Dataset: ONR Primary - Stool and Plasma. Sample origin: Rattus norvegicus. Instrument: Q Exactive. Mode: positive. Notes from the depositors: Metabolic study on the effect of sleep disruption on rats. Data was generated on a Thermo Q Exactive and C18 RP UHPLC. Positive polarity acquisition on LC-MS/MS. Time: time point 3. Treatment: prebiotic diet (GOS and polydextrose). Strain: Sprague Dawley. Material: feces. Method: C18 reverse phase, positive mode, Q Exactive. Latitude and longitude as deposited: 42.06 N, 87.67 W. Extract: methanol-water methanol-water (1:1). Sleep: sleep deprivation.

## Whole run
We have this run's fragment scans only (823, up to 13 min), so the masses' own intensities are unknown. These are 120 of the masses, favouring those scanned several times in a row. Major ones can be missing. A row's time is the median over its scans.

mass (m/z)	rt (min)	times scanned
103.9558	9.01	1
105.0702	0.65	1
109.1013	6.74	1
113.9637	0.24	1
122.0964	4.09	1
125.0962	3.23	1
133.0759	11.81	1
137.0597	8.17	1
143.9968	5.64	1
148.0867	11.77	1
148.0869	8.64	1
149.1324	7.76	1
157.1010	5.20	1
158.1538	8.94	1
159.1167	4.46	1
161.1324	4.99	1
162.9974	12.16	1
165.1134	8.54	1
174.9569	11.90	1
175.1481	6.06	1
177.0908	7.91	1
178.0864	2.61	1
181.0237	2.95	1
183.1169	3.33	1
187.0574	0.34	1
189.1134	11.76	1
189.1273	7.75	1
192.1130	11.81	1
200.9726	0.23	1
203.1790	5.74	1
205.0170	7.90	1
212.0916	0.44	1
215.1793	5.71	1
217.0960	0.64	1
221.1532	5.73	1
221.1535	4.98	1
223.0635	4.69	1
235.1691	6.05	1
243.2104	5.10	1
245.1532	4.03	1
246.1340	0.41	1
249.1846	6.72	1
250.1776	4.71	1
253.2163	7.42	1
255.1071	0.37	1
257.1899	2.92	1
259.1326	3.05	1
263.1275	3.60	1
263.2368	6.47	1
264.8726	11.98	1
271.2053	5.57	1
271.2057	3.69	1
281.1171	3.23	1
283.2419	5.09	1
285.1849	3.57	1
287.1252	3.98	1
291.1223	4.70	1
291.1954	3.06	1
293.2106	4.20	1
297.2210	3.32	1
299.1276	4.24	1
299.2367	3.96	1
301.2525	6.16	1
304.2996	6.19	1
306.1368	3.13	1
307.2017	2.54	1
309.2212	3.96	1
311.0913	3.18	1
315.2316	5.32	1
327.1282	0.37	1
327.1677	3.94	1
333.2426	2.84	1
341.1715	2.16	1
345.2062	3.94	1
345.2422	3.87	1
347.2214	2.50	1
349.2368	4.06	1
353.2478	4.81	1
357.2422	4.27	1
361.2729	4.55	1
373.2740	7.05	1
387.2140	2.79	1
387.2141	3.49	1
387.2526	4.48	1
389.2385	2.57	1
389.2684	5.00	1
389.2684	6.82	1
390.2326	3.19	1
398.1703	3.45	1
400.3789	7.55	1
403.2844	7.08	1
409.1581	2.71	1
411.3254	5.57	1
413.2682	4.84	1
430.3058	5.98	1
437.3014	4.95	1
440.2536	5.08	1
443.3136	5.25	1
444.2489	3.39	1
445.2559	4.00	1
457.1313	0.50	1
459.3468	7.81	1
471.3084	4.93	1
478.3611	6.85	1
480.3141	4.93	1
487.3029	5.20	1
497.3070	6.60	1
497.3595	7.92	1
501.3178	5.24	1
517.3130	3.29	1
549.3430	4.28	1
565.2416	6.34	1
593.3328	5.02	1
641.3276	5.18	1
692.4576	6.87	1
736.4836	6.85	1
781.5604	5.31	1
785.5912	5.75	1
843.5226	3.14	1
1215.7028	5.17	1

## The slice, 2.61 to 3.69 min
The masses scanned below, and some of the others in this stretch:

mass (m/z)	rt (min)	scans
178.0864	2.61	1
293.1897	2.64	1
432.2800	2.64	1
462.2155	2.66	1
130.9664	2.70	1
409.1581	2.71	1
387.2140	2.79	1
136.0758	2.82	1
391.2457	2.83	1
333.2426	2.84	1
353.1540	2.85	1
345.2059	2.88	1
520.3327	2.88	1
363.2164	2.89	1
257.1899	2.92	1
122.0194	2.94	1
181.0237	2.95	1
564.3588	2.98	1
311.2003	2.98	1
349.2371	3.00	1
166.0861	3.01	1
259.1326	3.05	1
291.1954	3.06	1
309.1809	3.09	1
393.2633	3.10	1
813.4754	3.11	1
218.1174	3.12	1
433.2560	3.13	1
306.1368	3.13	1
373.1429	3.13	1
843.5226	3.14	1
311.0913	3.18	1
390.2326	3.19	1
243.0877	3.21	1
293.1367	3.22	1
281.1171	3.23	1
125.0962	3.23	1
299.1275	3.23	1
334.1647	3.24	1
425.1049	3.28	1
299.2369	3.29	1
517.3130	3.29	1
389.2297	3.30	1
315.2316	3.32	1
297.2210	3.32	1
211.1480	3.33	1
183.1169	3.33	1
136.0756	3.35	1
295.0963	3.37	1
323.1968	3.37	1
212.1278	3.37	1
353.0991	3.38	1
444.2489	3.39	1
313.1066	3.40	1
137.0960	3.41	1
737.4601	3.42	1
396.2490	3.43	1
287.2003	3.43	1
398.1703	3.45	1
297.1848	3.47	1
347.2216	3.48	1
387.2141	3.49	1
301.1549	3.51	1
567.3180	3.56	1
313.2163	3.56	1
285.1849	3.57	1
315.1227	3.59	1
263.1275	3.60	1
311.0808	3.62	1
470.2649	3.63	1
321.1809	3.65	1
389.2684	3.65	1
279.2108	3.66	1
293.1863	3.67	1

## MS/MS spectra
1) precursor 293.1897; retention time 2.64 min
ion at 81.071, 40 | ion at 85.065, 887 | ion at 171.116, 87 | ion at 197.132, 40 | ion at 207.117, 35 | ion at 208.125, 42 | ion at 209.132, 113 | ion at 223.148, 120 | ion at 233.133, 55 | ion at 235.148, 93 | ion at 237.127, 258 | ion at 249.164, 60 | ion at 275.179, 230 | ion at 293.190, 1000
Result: Tentative composition C21H25O+.
Peak assignments:
- 81.071: C6H9+
- 85.065: C5H9O+
- 171.116: C13H15+
- 197.132: C15H17+
- 209.132: C16H17+
- 223.148: C17H19+
- 233.133: C18H17+
- 235.148: C18H19+
- 237.127: C17H17O+
- 249.164: C19H21+
- 275.179: C21H23+
- 293.190: precursor

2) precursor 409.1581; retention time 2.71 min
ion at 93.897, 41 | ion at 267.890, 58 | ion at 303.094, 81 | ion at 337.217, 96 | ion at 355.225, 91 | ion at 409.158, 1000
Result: The ion is C17H26N2NaO8+. This ion alone may not settle the call.

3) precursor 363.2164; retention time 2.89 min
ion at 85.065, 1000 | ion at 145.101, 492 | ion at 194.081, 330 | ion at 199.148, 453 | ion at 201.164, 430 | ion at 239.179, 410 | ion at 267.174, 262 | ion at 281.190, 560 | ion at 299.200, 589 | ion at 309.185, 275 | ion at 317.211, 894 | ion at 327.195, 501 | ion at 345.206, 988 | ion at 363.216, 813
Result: The ion is C21H31O5+. Likely class: Steroids and steroid derivatives.
Peak assignments:
- 85.065: C5H9O+
- 145.101: C11H13+
- 199.148: C15H19+
- 201.164: C15H21+
- 239.179: C18H23+
- 267.174: C19H23O+
- 281.190: C20H25O+
- 299.200: C20H27O2+
- 309.185: C21H25O2+
- 317.211: C20H29O3+
- 327.195: C21H27O3+
- 345.206: C21H29O4+
- 363.216: precursor

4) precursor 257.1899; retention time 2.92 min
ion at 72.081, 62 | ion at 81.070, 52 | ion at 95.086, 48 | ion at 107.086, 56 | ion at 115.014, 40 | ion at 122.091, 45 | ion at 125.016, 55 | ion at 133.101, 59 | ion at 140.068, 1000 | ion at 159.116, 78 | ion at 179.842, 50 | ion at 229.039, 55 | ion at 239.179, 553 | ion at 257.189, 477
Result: The ion is C18H25O+.

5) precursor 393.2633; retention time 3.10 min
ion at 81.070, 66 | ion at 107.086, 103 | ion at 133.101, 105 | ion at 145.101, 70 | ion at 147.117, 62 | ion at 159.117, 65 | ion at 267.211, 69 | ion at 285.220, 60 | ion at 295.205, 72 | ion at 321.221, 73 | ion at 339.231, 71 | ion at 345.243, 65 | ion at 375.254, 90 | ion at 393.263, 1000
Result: Tentative composition C23H37O5+.
Peak assignments:
- 81.070: C6H9+
- 107.086: C8H11+
- 133.101: C10H13+
- 145.101: C11H13+
- 147.117: C11H15+
- 159.117: C12H15+
- 267.211: C20H27+
- 295.205: C21H27O+
- 321.221: C23H29O+
- 345.243: C22H33O3+
- 375.254: C23H35O4+
- 393.263: precursor

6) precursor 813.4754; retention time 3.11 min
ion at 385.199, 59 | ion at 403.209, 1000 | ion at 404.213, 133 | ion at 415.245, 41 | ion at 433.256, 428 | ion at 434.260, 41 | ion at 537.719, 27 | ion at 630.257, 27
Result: Ion C44H70NaO12+, likely [M+Na]+ of C44H70O12; structure open.
Peak assignments:
- 385.199: C21H30NaO5+
- 403.209: C21H32NaO6+
- 415.245: C23H36NaO5+
- 433.256: C23H38NaO6+
Possible structures for C44H70O12 [M+Na]+ (probability):
- 0.16 C=C1C(O)C2OC3(CCC(C=CC(C)C4CC(C)=CC5(OC(CC(C)(O)CO)CCC5O)O4)O3)CCC2OC1C(O)CC(C)C1OC2(CCCCO2)CCC1C
- 0.13 CCC1CC2CCC(O2)C(C)C(=O)OC(C)CC2C=CC(O2)C(C)C(=O)OC(C(C)C)CC2CCC(O2)C(C)C(=O)OC(CC)CC2CCC(O2)C(C)C(=O)O1 (in silico)
- 0.71 not listed

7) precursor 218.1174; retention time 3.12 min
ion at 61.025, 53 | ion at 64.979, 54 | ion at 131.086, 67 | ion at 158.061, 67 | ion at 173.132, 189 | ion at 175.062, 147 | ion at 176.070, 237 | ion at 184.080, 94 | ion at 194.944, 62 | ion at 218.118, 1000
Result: The ion is C13H16NO2+.
Peak assignments:
- 131.086: C10H11+
- 158.061: C10H8NO+
- 175.062: C10H9NO2+•
- 176.070: C10H10NO2+
- 218.118: precursor

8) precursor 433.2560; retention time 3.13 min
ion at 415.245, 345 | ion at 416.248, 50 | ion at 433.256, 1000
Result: [M+Na]+ of C23H38O6; best candidate, uncertain: ornoprostil, CCCCC(C)CC(O)C=CC1C(O)CC(=O)C1CC(=O)CCCCC(=O)OC.
Peak assignments:
- 415.245: C23H36NaO5+
- 433.256: precursor
Possible structures for C23H38O6 [M+Na]+ (probability):
- 0.54 ornoprostil, CCCCC(C)CC(O)C=CC1C(O)CC(=O)C1CC(=O)CCCCC(=O)OC
- 0.46 not listed

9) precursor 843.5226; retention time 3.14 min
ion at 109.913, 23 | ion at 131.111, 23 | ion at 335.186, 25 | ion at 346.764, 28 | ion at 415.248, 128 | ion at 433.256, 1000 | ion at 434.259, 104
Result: Appears at about the same time as scan 8, and together they fit one molecule, C23H38O6, as [M+Na]+ there and [2M+Na]+ here. The ion is then C46H76NaO12+.
Peak assignments:
- 415.248: C25H35O5+
- 433.256: C23H38NaO6+

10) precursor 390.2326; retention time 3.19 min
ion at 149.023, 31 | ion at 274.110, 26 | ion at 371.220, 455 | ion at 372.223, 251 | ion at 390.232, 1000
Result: [M+Na]+ of C21H34O5; best candidate, uncertain: Arbaprostil, CCCCCC(C)(O)C=CC1C(O)CC(=O)C1CC=CCCCC(=O)O. Likely class: Fatty Acyls. What was isolated is the M+1 isotope of that ion.

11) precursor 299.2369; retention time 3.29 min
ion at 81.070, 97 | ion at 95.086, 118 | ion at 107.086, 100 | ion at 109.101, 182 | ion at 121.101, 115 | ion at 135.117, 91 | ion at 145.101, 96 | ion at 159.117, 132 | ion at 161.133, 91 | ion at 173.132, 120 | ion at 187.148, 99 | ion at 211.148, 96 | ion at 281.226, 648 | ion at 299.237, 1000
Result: The ion is C21H31O+. Likely class: Steroids and steroid derivatives.
Peak assignments:
- 81.070: C6H9+
- 95.086: C7H11+
- 107.086: C8H11+
- 109.101: C8H13+
- 121.101: C9H13+
- 135.117: C10H15+
- 145.101: C11H13+
- 159.117: C12H15+
- 161.133: C12H17+
- 173.132: C13H17+
- 187.148: C14H19+
- 211.148: C16H19+
- 281.226: C21H29+
- 299.237: precursor
Possible structures (probability):
- 0.28 5beta-pregnan-3,20-dione, CC(=O)C1CCC2C3CCC4CC(=O)CCC4(C)C3CCC12C as [M+H-H2O]+
- 0.11 CC(=O)C1CCC2C3C=CC4=CCCCC4(C)C3CCC12C as [M+H]+
- 0.61 not listed

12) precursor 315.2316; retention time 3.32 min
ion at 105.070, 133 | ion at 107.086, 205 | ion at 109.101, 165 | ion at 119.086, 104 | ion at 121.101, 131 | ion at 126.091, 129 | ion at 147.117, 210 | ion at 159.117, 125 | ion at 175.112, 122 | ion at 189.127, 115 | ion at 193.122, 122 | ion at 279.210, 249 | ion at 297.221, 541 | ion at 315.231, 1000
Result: The ion is C21H31O2+.
Peak assignments:
- 105.070: C8H9+
- 107.086: C8H11+
- 109.101: C8H13+
- 119.086: C9H11+
- 121.101: C9H13+
- 147.117: C11H15+
- 159.117: C12H15+
- 175.112: C12H15O+
- 189.127: C13H17O+
- 193.122: C12H17O2+
- 279.210: C21H27+
- 297.221: C21H29O+
- 315.231: precursor

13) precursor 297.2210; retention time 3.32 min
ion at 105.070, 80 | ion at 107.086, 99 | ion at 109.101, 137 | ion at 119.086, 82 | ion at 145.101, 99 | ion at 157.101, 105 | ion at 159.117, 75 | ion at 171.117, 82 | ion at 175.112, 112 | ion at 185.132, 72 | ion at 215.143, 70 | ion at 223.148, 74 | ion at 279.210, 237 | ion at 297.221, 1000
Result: The ion is C21H29O+. Likely class: Steroids and steroid derivatives.
Peak assignments:
- 105.070: C8H9+
- 107.086: C8H11+
- 109.101: C8H13+
- 119.086: C9H11+
- 145.101: C11H13+
- 157.101: C12H13+
- 159.117: C12H15+
- 171.117: C13H15+
- 175.112: C12H15O+
- 185.132: C14H17+
- 215.143: C15H19O+
- 223.148: C17H19+
- 279.210: C21H27+
- 297.221: precursor

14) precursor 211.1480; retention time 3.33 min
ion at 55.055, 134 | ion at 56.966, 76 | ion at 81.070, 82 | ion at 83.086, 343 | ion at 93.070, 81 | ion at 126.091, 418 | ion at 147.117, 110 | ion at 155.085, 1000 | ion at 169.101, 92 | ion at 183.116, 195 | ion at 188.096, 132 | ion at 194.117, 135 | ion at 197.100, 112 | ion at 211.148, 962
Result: The ion is C16H19+. May be an in-source fragment.
Peak assignments:
- 55.055: C4H7+
- 81.070: C6H9+
- 83.086: C6H11+
- 93.070: C7H9+
- 147.117: C11H15+
- 155.085: C12H11+
- 169.101: C13H13+
- 183.116: C14H15+
- 211.148: precursor

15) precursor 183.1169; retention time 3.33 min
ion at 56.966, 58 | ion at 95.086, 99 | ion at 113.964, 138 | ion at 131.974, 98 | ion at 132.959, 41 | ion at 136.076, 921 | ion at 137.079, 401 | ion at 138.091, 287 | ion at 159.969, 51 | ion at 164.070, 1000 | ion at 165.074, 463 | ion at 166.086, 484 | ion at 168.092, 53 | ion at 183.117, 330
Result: Tentative composition C14H15+. May be an in-source fragment. Much of the strong signal is not assigned to this ion.

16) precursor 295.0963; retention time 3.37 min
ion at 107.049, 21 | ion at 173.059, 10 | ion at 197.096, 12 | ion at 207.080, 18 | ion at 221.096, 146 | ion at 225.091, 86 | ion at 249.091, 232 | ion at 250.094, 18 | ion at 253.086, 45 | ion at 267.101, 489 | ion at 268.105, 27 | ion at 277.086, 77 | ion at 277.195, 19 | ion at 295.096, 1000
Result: The ion is C18H15O4+.
Peak assignments:
- 107.049: C7H7O+
- 221.096: C16H13O+
- 225.091: C15H13O2+
- 249.091: C17H13O2+
- 253.086: C16H13O3+
- 267.101: C17H15O3+
- 277.086: C18H13O3+
- 295.096: precursor

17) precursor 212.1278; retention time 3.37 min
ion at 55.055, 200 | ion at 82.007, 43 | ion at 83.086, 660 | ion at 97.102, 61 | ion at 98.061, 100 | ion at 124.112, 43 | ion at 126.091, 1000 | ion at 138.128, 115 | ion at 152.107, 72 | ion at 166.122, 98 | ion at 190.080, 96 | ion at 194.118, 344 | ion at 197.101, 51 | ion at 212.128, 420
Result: Ion C11H18NO3+, likely [M+H]+ of C11H17NO3; structure open.
Peak assignments:
- 55.055: C4H7+
- 83.086: C6H11+
- 97.102: C7H13+
- 98.061: C5H8NO+
- 124.112: C8H14N+
- 126.091: C7H12NO+
- 138.128: C9H16N+
- 152.107: C9H14NO+
- 166.122: C10H16NO+
- 194.118: C11H16NO2+
- 212.128: precursor

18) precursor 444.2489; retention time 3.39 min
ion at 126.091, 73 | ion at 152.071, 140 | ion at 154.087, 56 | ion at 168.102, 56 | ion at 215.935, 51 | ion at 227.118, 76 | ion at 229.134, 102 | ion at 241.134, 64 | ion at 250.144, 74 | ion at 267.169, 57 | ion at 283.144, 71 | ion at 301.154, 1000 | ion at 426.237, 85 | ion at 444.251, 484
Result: Ion C24H34N3O5+, likely [M+H]+ of C24H33N3O5; structure open. Likely class: Tetrapyrroles and derivatives.
Peak assignments:
- 126.091: C7H12NO+
- 152.071: C8H10NO2+
- 154.087: C8H12NO2+
- 168.102: C9H14NO2+
- 227.118: C14H15N2O+
- 229.134: C14H17N2O+
- 241.134: C15H17N2O+
- 250.144: C14H20NO3+
- 283.144: C17H19N2O2+
- 301.154: C17H21N2O3+
- 444.251: precursor

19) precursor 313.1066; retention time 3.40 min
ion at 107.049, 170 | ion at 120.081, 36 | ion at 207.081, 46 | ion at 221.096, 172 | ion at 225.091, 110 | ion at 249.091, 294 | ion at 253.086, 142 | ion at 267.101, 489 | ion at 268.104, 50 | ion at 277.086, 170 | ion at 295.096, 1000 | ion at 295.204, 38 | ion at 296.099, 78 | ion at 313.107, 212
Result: Ion C18H17O5+, likely [M+H]+ of C18H16O5; structure open.
Peak assignments:
- 107.049: C7H7O+
- 207.081: C15H11O+
- 221.096: C16H13O+
- 225.091: C15H13O2+
- 249.091: C17H13O2+
- 253.086: C16H13O3+
- 267.101: C17H15O3+
- 277.086: C18H13O3+
- 295.096: C18H15O4+
- 313.107: precursor

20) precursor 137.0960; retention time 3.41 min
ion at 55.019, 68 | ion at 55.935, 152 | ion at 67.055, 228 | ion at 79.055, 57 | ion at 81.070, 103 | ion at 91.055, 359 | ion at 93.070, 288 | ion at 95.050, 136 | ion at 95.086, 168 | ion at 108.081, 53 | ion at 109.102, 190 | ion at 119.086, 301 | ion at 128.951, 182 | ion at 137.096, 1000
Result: The ion is C9H13O+.
Peak assignments:
- 55.019: C3H3O+
- 67.055: C5H7+
- 79.055: C6H7+
- 81.070: C6H9+
- 91.055: C7H7+
- 93.070: C7H9+
- 95.050: C6H7O+
- 95.086: C7H11+
- 109.102: C8H13+
- 119.086: C9H11+
- 137.096: precursor

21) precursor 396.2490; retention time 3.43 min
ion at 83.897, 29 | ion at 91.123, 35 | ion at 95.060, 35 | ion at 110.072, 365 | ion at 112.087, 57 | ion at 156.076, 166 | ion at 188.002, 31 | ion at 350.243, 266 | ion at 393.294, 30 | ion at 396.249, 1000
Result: Ion C20H34N3O5+, likely [M+H]+ of C20H33N3O5; structure open. Likely class: Carboxylic acids and derivatives.
Peak assignments:
- 95.060: C5H7N2+
- 110.072: C5H8N3+
- 112.087: C5H10N3+
- 156.076: C6H10N3O2+
- 350.243: C19H32N3O3+
- 396.249: precursor
Possible structures for C20H33N3O5 [M+H]+ (probability):
- 0.20 O=C(O)CCCCCCCCCCCCC(=O)NC(Cc1cnc[nH]1)C(=O)O (in silico)
- 0.80 not listed

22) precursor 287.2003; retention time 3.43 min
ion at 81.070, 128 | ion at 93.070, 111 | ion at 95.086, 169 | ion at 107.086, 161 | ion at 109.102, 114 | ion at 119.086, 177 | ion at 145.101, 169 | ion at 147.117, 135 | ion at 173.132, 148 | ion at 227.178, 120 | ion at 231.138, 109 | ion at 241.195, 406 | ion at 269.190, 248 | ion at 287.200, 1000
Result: The ion is C19H27O2+.
Peak assignments:
- 81.070: C6H9+
- 93.070: C7H9+
- 95.086: C7H11+
- 107.086: C8H11+
- 109.102: C8H13+
- 119.086: C9H11+
- 145.101: C11H13+
- 147.117: C11H15+
- 173.132: C13H17+
- 231.138: C15H19O2+
- 241.195: C18H25+
- 269.190: C19H25O+
- 287.200: precursor

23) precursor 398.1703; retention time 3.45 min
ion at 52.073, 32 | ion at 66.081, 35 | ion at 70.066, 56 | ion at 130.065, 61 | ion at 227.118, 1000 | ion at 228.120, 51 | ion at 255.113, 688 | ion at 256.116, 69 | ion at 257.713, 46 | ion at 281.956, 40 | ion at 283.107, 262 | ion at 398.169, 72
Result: Ion C21H24N3O5+, likely [M+H]+ of C21H23N3O5; structure open. Likely class: Carboxylic acids and derivatives.
Peak assignments:
- 70.066: C4H8N+
- 130.065: C9H8N+
- 227.118: C14H15N2O+
- 255.113: C15H15N2O2+
- 398.169: precursor

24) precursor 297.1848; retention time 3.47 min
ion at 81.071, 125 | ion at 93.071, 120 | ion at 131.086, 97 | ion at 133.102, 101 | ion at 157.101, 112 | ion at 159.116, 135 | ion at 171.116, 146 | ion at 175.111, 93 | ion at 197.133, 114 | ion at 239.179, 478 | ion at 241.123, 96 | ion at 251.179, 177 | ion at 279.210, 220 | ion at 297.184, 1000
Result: The ion is C20H25O2+.
Peak assignments:
- 81.071: C6H9+
- 93.071: C7H9+
- 131.086: C10H11+
- 133.102: C10H13+
- 157.101: C12H13+
- 159.116: C12H15+
- 171.116: C13H15+
- 175.111: C12H15O+
- 197.133: C15H17+
- 239.179: C18H23+
- 241.123: C16H17O2+
- 297.184: precursor

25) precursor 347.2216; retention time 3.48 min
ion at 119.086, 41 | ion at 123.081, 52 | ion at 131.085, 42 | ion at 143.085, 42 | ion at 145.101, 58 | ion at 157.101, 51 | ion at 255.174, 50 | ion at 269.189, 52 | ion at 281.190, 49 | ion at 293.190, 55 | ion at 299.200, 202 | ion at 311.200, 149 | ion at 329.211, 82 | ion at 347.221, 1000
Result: The ion is C21H31O4+.
Peak assignments:
- 119.086: C9H11+
- 123.081: C8H11O+
- 131.085: C10H11+
- 143.085: C11H11+
- 145.101: C11H13+
- 157.101: C12H13+
- 255.174: C18H23O+
- 269.189: C19H25O+
- 281.190: C20H25O+
- 293.190: C21H25O+
- 299.200: C20H27O2+
- 311.200: C21H27O2+
- 329.211: C21H29O3+
- 347.221: precursor

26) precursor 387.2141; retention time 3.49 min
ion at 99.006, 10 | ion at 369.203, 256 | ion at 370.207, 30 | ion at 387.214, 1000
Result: The ion is C21H32NaO5+. This ion alone may not settle the call.
Peak assignments:
- 369.203: C21H30NaO4+
- 387.214: precursor

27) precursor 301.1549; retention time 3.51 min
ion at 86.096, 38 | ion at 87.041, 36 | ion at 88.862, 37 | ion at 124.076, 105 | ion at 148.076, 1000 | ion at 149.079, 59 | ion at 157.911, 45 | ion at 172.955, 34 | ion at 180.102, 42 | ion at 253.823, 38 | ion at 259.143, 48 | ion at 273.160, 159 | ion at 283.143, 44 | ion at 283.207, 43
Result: The ion is C17H21N2O3+.
Peak assignments:
- 124.076: C7H10NO+
- 148.076: C9H10NO+
- 180.102: C10H14NO2+
- 273.160: C16H21N2O2+

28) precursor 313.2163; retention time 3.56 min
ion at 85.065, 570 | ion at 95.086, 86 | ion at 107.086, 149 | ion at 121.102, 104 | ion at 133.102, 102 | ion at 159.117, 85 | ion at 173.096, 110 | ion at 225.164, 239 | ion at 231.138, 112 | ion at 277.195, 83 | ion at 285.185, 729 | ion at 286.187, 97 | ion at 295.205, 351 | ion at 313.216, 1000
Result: The ion is C21H29O2+. Likely class: Steroids and steroid derivatives.
Peak assignments:
- 85.065: C5H9O+
- 95.086: C7H11+
- 107.086: C8H11+
- 121.102: C9H13+
- 133.102: C10H13+
- 159.117: C12H15+
- 173.096: C12H13O+
- 225.164: C17H21+
- 231.138: C15H19O2+
- 277.195: C21H25+
- 285.185: C19H25O2+
- 295.205: C21H27O+
- 313.216: precursor

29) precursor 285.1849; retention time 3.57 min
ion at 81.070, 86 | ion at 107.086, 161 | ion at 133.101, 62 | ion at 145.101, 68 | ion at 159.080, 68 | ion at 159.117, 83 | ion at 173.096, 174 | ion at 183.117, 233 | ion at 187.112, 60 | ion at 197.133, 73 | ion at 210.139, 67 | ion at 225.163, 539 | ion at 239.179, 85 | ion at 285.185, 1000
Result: The ion is C19H25O2+.
Peak assignments:
- 81.070: C6H9+
- 107.086: C8H11+
- 133.101: C10H13+
- 145.101: C11H13+
- 159.080: C11H11O+
- 159.117: C12H15+
- 173.096: C12H13O+
- 183.117: C14H15+
- 187.112: C13H15O+
- 197.133: C15H17+
- 225.163: C17H21+
- 239.179: C18H23+
- 285.185: precursor

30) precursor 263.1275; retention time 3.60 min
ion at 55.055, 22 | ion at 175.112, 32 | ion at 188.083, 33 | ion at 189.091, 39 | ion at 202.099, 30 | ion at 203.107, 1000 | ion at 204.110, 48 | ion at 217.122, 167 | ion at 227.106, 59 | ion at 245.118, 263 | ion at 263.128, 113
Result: Ion C15H19O4+, likely [M+H]+ of C15H18O4; structure open.
Peak assignments:
- 203.107: C13H15O2+
- 217.122: C14H17O2+
- 227.106: C15H15O2+
- 245.118: C15H17O3+
- 263.128: precursor
Possible structures for C15H18O4 [M+H]+ (probability):
- 0.09 CC(=CCC1=CC(=O)C(C)=C(C)C1=O)CCC(=O)O
- 0.08 Cc1c(O)cc(C=CC2(C)CCC(=O)O2)c(O)c1C
- 0.83 not listed

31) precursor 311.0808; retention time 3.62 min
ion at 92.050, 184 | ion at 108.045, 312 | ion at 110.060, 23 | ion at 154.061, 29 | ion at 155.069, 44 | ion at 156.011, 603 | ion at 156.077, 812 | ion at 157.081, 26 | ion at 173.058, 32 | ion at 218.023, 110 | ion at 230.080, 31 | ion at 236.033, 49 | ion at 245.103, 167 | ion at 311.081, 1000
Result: C12H14N4O4S, seen as [M+H]+. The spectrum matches Sulfadimethoxine, COc1cc(NS(=O)(=O)c2ccc(N)cc2)nc(OC)n1 (MSI level 2). The spectrum does not separate it from Sulfadoxine (COc1ncnc(NS(=O)(=O)c2ccc(N)cc2)c1OC).
Peak assignments:
- 92.050: C6H6N+
- 108.045: C6H6NO+
- 110.060: C6H8NO+
- 154.061: C6H8N3O2+
- 156.011: C6H6NO2S+
- 156.077: C6H10N3O2+
- 218.023: C6H8N3O4S+
- 245.103: C12H13N4O2+
- 311.081: precursor

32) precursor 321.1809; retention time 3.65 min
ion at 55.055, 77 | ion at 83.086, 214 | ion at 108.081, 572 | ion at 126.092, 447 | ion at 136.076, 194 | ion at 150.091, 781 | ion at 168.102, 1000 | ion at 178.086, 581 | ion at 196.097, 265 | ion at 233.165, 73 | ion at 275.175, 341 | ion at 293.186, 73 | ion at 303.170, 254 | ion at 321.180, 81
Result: Ion C17H25N2O4+, likely [M+H]+ of C17H24N2O4; structure open.
Peak assignments:
- 55.055: C4H7+
- 83.086: C6H11+
- 108.081: C7H10N+
- 126.092: C7H12NO+
- 136.076: C8H10NO+
- 150.091: C9H12NO+
- 168.102: C9H14NO2+
- 178.086: C10H12NO2+
- 196.097: C10H14NO3+
- 233.165: C14H21N2O+
- 275.175: C16H23N2O2+
- 293.186: C16H25N2O3+
- 303.170: C17H23N2O3+
- 321.180: precursor

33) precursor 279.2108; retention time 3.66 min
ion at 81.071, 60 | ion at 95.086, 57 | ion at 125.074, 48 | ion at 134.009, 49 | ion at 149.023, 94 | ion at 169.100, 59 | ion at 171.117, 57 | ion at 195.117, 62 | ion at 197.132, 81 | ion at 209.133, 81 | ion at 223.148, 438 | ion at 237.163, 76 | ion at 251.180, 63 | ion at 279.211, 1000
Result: The ion is C21H27+. This ion alone may not settle the call.
Peak assignments:
- 81.071: C6H9+
- 95.086: C7H11+
- 169.100: C13H13+
- 171.117: C13H15+
- 195.117: C15H15+
- 197.132: C15H17+
- 209.133: C16H17+
- 223.148: C17H19+
- 237.163: C18H21+
- 251.180: C19H23+
- 279.211: precursor

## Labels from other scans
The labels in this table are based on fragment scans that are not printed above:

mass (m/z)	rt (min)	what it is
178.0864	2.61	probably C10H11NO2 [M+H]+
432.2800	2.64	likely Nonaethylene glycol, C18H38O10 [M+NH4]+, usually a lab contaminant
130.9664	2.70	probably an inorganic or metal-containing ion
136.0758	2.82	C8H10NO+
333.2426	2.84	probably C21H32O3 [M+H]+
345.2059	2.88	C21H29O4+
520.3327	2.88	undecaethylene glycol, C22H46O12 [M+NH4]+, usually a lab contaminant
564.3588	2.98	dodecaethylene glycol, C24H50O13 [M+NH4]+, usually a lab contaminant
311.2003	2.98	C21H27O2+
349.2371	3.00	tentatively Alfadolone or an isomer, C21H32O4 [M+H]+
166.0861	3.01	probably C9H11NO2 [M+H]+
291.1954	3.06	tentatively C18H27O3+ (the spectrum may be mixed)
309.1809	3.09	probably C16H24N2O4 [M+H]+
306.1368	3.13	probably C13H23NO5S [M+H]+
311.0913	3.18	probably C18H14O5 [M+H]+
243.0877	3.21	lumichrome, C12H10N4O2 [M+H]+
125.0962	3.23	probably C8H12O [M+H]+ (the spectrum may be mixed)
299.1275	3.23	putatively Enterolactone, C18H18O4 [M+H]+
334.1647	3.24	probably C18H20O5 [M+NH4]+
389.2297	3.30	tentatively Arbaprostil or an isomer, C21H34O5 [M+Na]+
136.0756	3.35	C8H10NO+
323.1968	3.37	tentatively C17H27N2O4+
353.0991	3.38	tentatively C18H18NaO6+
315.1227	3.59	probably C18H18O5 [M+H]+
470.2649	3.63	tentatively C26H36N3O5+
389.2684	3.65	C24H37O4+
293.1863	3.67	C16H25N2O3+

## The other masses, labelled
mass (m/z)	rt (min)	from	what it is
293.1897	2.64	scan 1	tentatively C21H25O+
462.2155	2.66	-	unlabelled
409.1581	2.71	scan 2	probably C17H26N2NaO8+
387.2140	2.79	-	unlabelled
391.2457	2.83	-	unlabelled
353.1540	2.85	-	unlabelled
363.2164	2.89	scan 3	C21H31O5+
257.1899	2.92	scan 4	probably C18H25O+
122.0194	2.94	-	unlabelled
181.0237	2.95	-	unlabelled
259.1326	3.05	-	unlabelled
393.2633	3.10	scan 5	tentatively C23H37O5+
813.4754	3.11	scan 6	probably C44H70O12 [M+Na]+
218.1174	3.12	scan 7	C13H16NO2+
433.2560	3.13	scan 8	tentatively ornoprostil, C23H38O6 [M+Na]+
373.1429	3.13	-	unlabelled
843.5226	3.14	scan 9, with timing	probably [2M+Na]+ of the molecule that gives 433.2560 (tentatively ornoprostil)
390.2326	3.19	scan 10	perhaps an isotope peak of C21H34NaO5+
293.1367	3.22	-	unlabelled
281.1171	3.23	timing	probably [M+H-H2O]+ of the molecule that gives 299.1275 (putatively Enterolactone)
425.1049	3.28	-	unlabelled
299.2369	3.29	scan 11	C21H31O+
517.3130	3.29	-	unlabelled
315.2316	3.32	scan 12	C21H31O2+
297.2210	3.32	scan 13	C21H29O+
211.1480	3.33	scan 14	probably C16H19+
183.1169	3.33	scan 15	tentatively C14H15+ (the spectrum may be mixed)
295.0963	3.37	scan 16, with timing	probably [M+H-H2O]+ of the molecule that gives 313.1066 (C18H16O5)
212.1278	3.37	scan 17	probably C11H17NO3 [M+H]+
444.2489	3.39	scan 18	probably C24H33N3O5 [M+H]+
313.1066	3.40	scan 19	probably C18H16O5 [M+H]+
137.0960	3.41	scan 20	C9H13O+
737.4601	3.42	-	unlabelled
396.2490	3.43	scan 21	probably C20H33N3O5 [M+H]+
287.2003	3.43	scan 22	C19H27O2+
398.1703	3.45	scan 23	probably C21H23N3O5 [M+H]+
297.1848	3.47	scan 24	C20H25O2+
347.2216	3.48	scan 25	C21H31O4+
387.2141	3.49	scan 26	probably C21H32NaO5+
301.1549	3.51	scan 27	C17H21N2O3+
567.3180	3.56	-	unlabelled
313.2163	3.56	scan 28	C21H29O2+
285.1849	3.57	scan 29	C19H25O2+
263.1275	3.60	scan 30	probably C15H18O4 [M+H]+
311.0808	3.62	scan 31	putatively Sulfadimethoxine or an isomer, C12H14N4O4S [M+H]+, often an added standard
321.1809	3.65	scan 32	probably C17H24N2O4 [M+H]+
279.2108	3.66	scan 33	probably C21H27+

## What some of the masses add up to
- At 3.13 min, 2 masses probably come from one molecule, tentatively ornoprostil (C23H38O6): 433.2560 [M+Na]+ and 843.5226 [2M+Na]+.
- At 3.23 min, 2 masses probably come from one molecule, putatively Enterolactone (C18H18O4): 299.1275 [M+H]+ and 281.1171 [M+H-H2O]+.
- At 3.40 min, 2 masses probably come from one molecule, C18H16O5: 313.1066 [M+H]+ and 295.0963 [M+H-H2O]+.